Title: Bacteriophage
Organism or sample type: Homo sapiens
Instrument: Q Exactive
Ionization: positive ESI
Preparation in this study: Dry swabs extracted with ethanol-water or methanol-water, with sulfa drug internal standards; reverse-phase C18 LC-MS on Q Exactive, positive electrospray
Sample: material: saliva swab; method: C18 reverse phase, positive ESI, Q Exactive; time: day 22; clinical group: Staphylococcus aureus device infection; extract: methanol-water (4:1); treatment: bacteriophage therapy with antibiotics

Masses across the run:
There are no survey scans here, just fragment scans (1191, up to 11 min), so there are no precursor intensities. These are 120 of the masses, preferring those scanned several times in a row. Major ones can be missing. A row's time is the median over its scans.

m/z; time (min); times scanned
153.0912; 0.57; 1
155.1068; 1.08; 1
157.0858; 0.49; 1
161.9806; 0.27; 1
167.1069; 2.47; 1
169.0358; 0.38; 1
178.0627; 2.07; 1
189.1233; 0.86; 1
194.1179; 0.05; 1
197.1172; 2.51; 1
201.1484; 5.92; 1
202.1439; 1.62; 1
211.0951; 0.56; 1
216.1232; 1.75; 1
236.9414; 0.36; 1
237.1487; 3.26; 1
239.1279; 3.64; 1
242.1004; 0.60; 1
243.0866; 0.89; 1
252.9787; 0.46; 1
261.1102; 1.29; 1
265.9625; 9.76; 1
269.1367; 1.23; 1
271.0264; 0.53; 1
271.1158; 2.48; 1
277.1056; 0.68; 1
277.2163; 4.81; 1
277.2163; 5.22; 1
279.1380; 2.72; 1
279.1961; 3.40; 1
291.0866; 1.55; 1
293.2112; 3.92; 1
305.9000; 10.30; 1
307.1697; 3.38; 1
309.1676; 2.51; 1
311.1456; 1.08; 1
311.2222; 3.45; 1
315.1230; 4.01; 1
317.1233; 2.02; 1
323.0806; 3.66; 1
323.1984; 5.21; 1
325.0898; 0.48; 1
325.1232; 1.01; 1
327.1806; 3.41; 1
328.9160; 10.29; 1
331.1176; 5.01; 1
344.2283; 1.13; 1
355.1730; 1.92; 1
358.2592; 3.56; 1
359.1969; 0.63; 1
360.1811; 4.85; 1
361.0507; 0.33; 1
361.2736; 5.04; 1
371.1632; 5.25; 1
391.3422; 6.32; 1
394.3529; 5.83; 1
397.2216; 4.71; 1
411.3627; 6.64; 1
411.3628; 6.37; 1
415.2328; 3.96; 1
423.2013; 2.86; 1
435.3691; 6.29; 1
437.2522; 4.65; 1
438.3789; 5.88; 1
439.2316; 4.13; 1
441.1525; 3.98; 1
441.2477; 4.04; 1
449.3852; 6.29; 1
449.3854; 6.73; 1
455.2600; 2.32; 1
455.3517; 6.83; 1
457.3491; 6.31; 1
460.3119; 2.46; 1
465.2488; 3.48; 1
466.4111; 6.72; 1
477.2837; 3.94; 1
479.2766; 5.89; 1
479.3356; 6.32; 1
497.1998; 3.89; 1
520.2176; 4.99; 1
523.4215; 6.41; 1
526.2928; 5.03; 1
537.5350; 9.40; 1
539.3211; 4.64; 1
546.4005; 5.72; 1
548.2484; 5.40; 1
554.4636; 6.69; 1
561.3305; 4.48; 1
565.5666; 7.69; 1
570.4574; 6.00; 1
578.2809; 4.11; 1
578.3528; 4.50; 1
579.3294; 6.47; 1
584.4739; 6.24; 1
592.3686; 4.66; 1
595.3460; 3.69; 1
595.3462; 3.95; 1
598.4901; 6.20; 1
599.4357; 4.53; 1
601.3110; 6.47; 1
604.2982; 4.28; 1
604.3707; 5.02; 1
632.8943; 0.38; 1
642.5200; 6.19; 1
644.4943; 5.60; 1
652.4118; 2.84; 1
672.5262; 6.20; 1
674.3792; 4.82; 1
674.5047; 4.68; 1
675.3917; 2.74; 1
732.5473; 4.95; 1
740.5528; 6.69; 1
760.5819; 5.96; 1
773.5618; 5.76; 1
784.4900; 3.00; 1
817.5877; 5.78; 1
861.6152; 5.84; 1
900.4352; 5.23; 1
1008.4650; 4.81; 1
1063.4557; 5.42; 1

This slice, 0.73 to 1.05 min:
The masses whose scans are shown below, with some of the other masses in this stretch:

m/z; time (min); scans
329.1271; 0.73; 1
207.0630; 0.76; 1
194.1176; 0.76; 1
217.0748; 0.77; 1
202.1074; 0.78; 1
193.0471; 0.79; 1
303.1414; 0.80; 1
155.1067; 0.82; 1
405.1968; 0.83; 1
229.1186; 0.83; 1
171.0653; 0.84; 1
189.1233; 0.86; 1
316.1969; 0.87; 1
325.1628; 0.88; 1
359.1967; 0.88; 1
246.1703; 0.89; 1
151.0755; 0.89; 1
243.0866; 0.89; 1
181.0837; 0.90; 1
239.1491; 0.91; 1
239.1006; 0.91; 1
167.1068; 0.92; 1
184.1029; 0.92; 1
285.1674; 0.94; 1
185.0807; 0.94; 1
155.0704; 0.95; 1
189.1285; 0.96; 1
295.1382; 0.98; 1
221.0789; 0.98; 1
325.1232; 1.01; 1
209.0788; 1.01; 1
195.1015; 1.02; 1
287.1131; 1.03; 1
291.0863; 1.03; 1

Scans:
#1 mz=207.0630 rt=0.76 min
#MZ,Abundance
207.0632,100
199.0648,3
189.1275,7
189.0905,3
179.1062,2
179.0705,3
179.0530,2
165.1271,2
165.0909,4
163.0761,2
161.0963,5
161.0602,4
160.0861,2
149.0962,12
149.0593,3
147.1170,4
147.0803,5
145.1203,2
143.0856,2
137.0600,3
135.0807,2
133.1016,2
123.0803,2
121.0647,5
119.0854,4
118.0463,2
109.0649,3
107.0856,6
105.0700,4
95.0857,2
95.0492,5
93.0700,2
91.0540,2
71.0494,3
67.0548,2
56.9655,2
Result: Ion formula C9H12NaO4+; adduct and structure open. This ion alone may not settle the call.

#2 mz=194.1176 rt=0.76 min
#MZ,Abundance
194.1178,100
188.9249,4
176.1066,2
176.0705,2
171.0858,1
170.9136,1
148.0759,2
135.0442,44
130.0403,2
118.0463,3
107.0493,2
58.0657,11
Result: Ion formula C11H16NO2+; adduct and structure open. This scan alone may not settle the call. Estimated probability 0.95.
Peak assignments:
194.1178 precursor
148.0759 C9H10NO+ loss of C2H6O
135.0442 C8H7O2+ loss of C3H9N
107.0493 C7H7O+ loss of C4H9NO
58.0657 C3H8N+

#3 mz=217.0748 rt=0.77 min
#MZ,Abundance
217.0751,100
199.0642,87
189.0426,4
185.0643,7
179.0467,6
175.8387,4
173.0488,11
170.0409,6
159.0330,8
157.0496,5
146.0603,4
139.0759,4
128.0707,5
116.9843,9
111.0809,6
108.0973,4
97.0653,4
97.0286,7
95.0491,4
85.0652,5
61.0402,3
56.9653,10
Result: Reads as metal adduct ion. Estimated probability 0.67.

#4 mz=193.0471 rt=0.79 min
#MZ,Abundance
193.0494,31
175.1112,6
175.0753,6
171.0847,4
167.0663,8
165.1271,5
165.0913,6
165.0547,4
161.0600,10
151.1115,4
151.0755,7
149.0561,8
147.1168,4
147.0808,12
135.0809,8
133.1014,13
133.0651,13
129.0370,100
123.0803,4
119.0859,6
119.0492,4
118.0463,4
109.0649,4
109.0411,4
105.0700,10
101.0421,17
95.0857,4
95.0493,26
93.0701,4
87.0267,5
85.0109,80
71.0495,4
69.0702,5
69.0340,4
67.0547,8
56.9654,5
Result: Ion formula C8H10NaO4+; adduct and structure open. This ion alone may not settle the call. Some main peaks are unassigned, so the spectrum may be mixed.

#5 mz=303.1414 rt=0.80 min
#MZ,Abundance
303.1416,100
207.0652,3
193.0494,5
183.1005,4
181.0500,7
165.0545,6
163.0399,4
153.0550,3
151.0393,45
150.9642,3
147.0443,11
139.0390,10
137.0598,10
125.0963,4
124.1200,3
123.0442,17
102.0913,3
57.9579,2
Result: Ion formula probably C12H24NaO7+. This ion alone may not settle the call. Estimated probability 0.62.
Peak assignments:
303.1416 precursor
165.0545 C9H9O3+
153.0550 C8H9O3+
151.0393 C8H7O3+
147.0443 C9H7O2+
139.0390 C7H7O3+
137.0598 C8H9O2+
125.0963 C8H13O+
123.0442 C7H7O2+

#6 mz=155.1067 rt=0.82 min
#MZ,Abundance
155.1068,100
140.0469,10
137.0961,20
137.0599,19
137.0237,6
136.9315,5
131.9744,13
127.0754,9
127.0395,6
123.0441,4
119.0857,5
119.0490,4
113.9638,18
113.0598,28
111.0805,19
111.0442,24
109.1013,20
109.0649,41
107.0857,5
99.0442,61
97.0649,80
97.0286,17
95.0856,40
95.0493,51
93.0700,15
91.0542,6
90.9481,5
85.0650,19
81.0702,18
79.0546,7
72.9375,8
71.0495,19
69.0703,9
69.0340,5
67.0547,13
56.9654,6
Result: Likely formula C9H14O2 ([M+H]+, ion C9H15O2+). Estimated probability 0.88.
Peak assignments:
155.1068 precursor
137.0961 C9H13O+ loss of H2O
127.0754 C7H11O2+ loss of C2H4
119.0857 C9H11+ loss of 2 H2O
113.0598 C6H9O2+ loss of C3H6
111.0805 C7H11O+ loss of C2H4O
111.0442 C6H7O2+ loss of C3H8
109.1013 C8H13+ loss of CH2O2
109.0649 C7H9O+ loss of C2H6O
107.0857 C8H11+ loss of CH4O2
99.0442 C5H7O2+ loss of C4H8
97.0649 C6H9O+ loss of C3H6O
97.0286 C5H5O2+ loss of C4H10
95.0856 C7H11+ loss of C2H4O2
95.0493 C6H7O+ loss of C3H8O
93.0700 C7H9+ loss of C2H6O2
91.0542 C7H7+
85.0650 C5H9O+ loss of C4H6O
81.0702 C6H9+ loss of C3H6O2
79.0546 C6H7+ loss of C3H8O2
71.0495 C4H7O+ loss of C5H8O
69.0703 C5H9+ loss of C4H6O2
69.0340 C4H5O+ loss of C5H10O
67.0547 C5H7+ loss of C4H8O2

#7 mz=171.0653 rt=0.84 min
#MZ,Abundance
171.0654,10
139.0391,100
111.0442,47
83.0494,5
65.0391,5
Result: Likely formula C8H10O4 ([M+H]+, ion C8H11O4+). Estimated probability 0.93.
Peak assignments:
171.0654 precursor
139.0391 C7H7O3+ loss of CH4O
111.0442 C6H7O2+ loss of C2H4O2
83.0494 C5H7O+ loss of C3H4O3
65.0391 C5H5+

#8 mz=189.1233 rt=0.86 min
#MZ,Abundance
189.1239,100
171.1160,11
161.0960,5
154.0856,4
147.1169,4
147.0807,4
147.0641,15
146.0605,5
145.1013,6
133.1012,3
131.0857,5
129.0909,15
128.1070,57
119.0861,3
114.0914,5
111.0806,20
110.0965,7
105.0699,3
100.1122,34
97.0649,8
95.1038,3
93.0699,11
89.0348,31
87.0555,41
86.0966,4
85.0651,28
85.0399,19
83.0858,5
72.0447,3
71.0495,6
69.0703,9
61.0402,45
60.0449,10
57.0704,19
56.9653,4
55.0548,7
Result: Level 3: related to the [M+NH4]+ ion of prima-1, O=C1C2CCN(CC2)C1(CO)CO, with -CH2 (-14.0157 Da). 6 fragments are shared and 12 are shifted. So [M+NH4]+ of C8H13NO3. Likely change: one CH2 fewer (demethylated form or lower homolog). The scaffold is a hypothesis.
Peak assignments:
189.1239 precursor
154.0856 C8H12NO2+ loss of H2O + NH3
129.0909 C7H13O2+ loss of CH4N2O
128.1070 C7H14NO+ loss of CH3NO2
111.0806 C7H11O+ loss of CH6N2O2
110.0965 C7H12N+ loss of CH5NO3
100.1122 C6H14N+ loss of C2H3NO3
93.0699 C7H9+
89.0348 C2H5N2O2+
87.0555 C3H7N2O+
85.0651 C5H9O+
85.0399 C3H5N2O+
83.0858 C6H11+
69.0703 C5H9+
60.0449 C2H6NO+
57.0704 C4H9+
55.0548 C4H7+

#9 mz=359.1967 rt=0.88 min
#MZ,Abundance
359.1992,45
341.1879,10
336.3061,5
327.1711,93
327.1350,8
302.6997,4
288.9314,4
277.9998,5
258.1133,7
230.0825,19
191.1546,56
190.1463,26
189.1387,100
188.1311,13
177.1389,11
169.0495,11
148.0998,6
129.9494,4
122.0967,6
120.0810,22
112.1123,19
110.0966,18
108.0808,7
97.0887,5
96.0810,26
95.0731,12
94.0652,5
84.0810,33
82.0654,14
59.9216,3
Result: Likely formula C20H26N2O4 ([M+H]+, ion C20H27N2O4+). Estimated probability 0.70.
Peak assignments:
359.1992 precursor
327.1711 C19H23N2O3+ loss of CH4O
258.1133 C15H16NO3+
191.1546 C12H19N2+
190.1463 C12H18N2+•
189.1387 C12H17N2+
188.1311 C12H16N2+•
177.1389 C11H17N2+
169.0495 C8H9O4+
122.0967 C8H12N+
120.0810 C8H10N+
112.1123 C7H14N+
110.0966 C7H12N+
108.0808 C7H10N+
96.0810 C6H10N+
94.0652 C6H8N+
84.0810 C5H10N+
82.0654 C5H8N+

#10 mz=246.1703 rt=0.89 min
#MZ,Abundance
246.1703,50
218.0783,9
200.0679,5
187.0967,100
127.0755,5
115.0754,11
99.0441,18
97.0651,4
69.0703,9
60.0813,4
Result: Ion formula probably C12H24NO4+. Estimated probability 0.90. Likely class: Organonitrogen compounds.
Peak assignments:
246.1703 precursor
187.0967 C9H15O4+ loss of C3H9N
127.0755 C7H11O2+
115.0754 C6H11O2+
99.0441 C5H7O2+
69.0703 C5H9+
60.0813 C3H10N+

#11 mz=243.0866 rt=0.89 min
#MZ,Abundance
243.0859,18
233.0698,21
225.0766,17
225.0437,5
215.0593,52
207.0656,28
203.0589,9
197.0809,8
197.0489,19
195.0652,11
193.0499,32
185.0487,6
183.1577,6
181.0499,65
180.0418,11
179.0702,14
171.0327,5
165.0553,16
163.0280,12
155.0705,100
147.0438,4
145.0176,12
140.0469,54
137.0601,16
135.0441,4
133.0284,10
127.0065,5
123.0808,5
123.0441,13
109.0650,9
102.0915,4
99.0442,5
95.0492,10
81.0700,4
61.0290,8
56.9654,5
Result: Likely formula C11H14O6 ([M+H]+, ion C11H15O6+). Estimated probability 0.98. Likely class: Organooxygen compounds.
Peak assignments:
243.0859 precursor
225.0766 C11H13O5+ loss of H2O
207.0656 C11H11O4+ loss of 2 H2O
197.0809 C10H13O4+ loss of CH2O2
195.0652 C10H11O4+ loss of CH4O2
193.0499 C10H9O4+
181.0499 C9H9O4+ loss of C2H6O2
180.0418 C9H8O4+•
179.0702 C10H11O3+ loss of CH2O2 + H2O
165.0553 C9H9O3+ loss of C2H6O3
155.0705 C8H11O3+ loss of C3H4O3
140.0469 C7H8O3+•
137.0601 C8H9O2+
133.0284 C8H5O2+
123.0808 C8H11O+
123.0441 C7H7O2+
109.0650 C7H9O+
99.0442 C5H7O2+
95.0492 C6H7O+
81.0700 C6H9+
61.0290 C2H5O2+
Possible structures for C11H14O6 [M+H]+ (probability):
2,3-dihydroxy-1-(4-hydroxy-3,5-dimethoxyphenyl)propan-1-one, COc1cc(C(=O)C(O)CO)cc(OC)c1O (0.48)
methyl 2-hydroxy-2-(4-hydroxy-3,5-dimethoxyphenyl)acetate, COC(=O)C(O)c1cc(OC)c(O)c(OC)c1 (0.04)
not listed (0.48)

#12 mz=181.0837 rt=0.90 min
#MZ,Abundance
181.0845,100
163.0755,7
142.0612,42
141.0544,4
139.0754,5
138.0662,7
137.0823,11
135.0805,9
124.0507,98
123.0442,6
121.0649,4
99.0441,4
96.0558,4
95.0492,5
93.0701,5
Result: Ion formula C8H14NaO3+; adduct and structure open. This ion alone may not settle the call.

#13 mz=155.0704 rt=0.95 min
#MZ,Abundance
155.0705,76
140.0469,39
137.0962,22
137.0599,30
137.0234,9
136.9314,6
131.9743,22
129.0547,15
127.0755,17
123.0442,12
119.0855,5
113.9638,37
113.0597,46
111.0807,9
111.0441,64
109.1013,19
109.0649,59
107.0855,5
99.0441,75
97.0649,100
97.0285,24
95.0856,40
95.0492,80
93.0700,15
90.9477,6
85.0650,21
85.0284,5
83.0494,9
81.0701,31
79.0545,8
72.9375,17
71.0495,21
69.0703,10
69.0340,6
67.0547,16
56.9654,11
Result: Ion formula C8H11O3+; adduct and structure open. Estimated probability 1.00.
Peak assignments:
155.0705 precursor
140.0469 C7H8O3+•
137.0599 C8H9O2+ loss of H2O
129.0547 C6H9O3+ loss of C2H2
127.0755 C7H11O2+ loss of CO
123.0442 C7H7O2+ loss of CH4O
113.0597 C6H9O2+ loss of C2H2O
111.0807 C7H11O+ loss of CO2
111.0441 C6H7O2+ loss of C2H4O
109.0649 C7H9O+ loss of CH2O2
99.0441 C5H7O2+ loss of C3H4O
97.0649 C6H9O+ loss of C2H2O2
97.0285 C5H5O2+ loss of C3H6O
95.0492 C6H7O+ loss of C2H4O2
93.0700 C7H9+ loss of CH2O3
85.0650 C5H9O+ loss of C3H2O2
85.0284 C4H5O2+ loss of C4H6O
83.0494 C5H7O+ loss of C3H4O2
81.0701 C6H9+ loss of C2H2O3
79.0545 C6H7+ loss of C2H4O3
71.0495 C4H7O+ loss of C4H4O2
69.0703 C5H9+ loss of C3H2O3
69.0340 C4H5O+ loss of C4H6O2
67.0547 C5H7+ loss of C3H4O3

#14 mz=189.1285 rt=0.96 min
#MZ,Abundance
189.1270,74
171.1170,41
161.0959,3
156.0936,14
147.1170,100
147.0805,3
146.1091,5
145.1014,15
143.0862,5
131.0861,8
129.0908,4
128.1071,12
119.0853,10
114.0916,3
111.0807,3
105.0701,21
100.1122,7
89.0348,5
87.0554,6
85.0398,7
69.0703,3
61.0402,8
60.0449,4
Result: Precursor loses H2O to 171.1170, C2H2O to 147.1170. Fragments with one fitting formula: 171.1170 C13H15+, 147.1170 C11H15+, 145.1014 C11H13+, 143.0862 C11H11+, 131.0861 C10H11+, 119.0853 C9H11+, 105.0701 C8H9+.

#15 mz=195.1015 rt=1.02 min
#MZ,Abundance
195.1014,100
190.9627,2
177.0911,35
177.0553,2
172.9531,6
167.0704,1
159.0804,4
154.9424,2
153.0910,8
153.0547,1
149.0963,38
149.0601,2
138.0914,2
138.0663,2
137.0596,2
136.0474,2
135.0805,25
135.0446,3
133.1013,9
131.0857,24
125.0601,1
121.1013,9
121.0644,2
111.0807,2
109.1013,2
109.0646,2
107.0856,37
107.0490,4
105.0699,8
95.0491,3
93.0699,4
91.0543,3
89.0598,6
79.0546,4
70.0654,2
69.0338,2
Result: Likely formula C11H14O3 ([M+H]+, ion C11H15O3+). Estimated probability 0.86.
Peak assignments:
195.1014 precursor
177.0911 C11H13O2+ loss of H2O
159.0804 C11H11O+ loss of 2 H2O
153.0910 C9H13O2+ loss of C2H2O
149.0963 C10H13O+ loss of CH2O2
149.0601 C9H9O2+ loss of C2H6O
137.0596 C8H9O2+ loss of C3H6O
135.0805 C9H11O+ loss of C2H4O2
135.0446 C8H7O2+ loss of C3H8O
133.1013 C10H13+ loss of CH2O3
131.0857 C10H11+ loss of CH2O2 + H2O
121.1013 C9H13+ loss of C2H2O3
121.0644 C8H9O+ loss of C3H6O2
111.0807 C7H11O+ loss of C4H4O2
109.1013 C8H13+ loss of C3H2O3
109.0646 C7H9O+ loss of C4H6O2
107.0856 C8H11+ loss of C3H4O3
107.0490 C7H7O+ loss of C4H8O2
105.0699 C8H9+ loss of C3H6O3
95.0491 C6H7O+
93.0699 C7H9+
91.0543 C7H7+
79.0546 C6H7+
69.0338 C4H5O+
Possible structures for C11H14O3 [M+H]+ (probability):
Galiellalactone, CC1C=C2C(=O)OC3CCC(C1)C23O (0.18)
Dehydrololiolide, (R)-, CC1(C)CC(=O)CC2(C)OC(=O)C=C12 (0.06)
4a,5-dimethyl-4,5,6,7-tetrahydroisochromene-1,3-dione, CC1CCC=C2C(=O)OC(=O)CC21C (0.04)
8-methyl-2-oxatricyclo[6.3.0.01,5]undecane-3,9-dione, CC12CCC3CC(=O)OC31CCC2=O (0.03)
not listed (0.69)

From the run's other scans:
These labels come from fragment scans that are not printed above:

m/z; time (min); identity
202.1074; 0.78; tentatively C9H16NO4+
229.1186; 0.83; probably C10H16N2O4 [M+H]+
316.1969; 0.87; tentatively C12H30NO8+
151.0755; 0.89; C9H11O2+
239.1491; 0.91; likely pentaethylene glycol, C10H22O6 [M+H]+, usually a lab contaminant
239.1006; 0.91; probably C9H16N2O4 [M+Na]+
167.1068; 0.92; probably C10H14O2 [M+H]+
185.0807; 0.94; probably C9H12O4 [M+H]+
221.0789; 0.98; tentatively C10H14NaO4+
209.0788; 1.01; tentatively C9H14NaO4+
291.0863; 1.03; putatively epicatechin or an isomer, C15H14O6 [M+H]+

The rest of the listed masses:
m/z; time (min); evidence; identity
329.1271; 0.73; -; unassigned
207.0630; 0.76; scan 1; probably C9H12NaO4+
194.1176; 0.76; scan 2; probably C11H16NO2+
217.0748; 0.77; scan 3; probably a metal adduct ion
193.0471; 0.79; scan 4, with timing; probably [M+Na]+ of the molecule that gives 171.0653 (C8H10O4)
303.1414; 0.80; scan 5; tentatively C12H24NaO7+
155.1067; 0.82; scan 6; probably C9H14O2 [M+H]+
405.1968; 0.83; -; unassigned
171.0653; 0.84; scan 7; probably C8H10O4 [M+H]+
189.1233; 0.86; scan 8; probably C8H13NO3 [M+NH4]+
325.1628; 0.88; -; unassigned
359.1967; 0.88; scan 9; probably C20H26N2O4 [M+H]+
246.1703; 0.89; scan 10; tentatively C12H24NO4+
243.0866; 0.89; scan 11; probably C11H14O6 [M+H]+
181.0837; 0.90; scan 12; probably C8H14NaO3+
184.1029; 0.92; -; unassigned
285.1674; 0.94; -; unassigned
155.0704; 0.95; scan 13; C8H11O3+
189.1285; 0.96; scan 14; unassigned
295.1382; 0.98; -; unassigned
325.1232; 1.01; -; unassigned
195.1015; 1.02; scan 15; probably C11H14O3 [M+H]+
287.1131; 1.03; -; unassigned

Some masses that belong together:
- At 0.84 min, 2 masses probably come from one molecule, C8H10O4: 171.0653 [M+H]+ and 193.0471 [M+Na]+.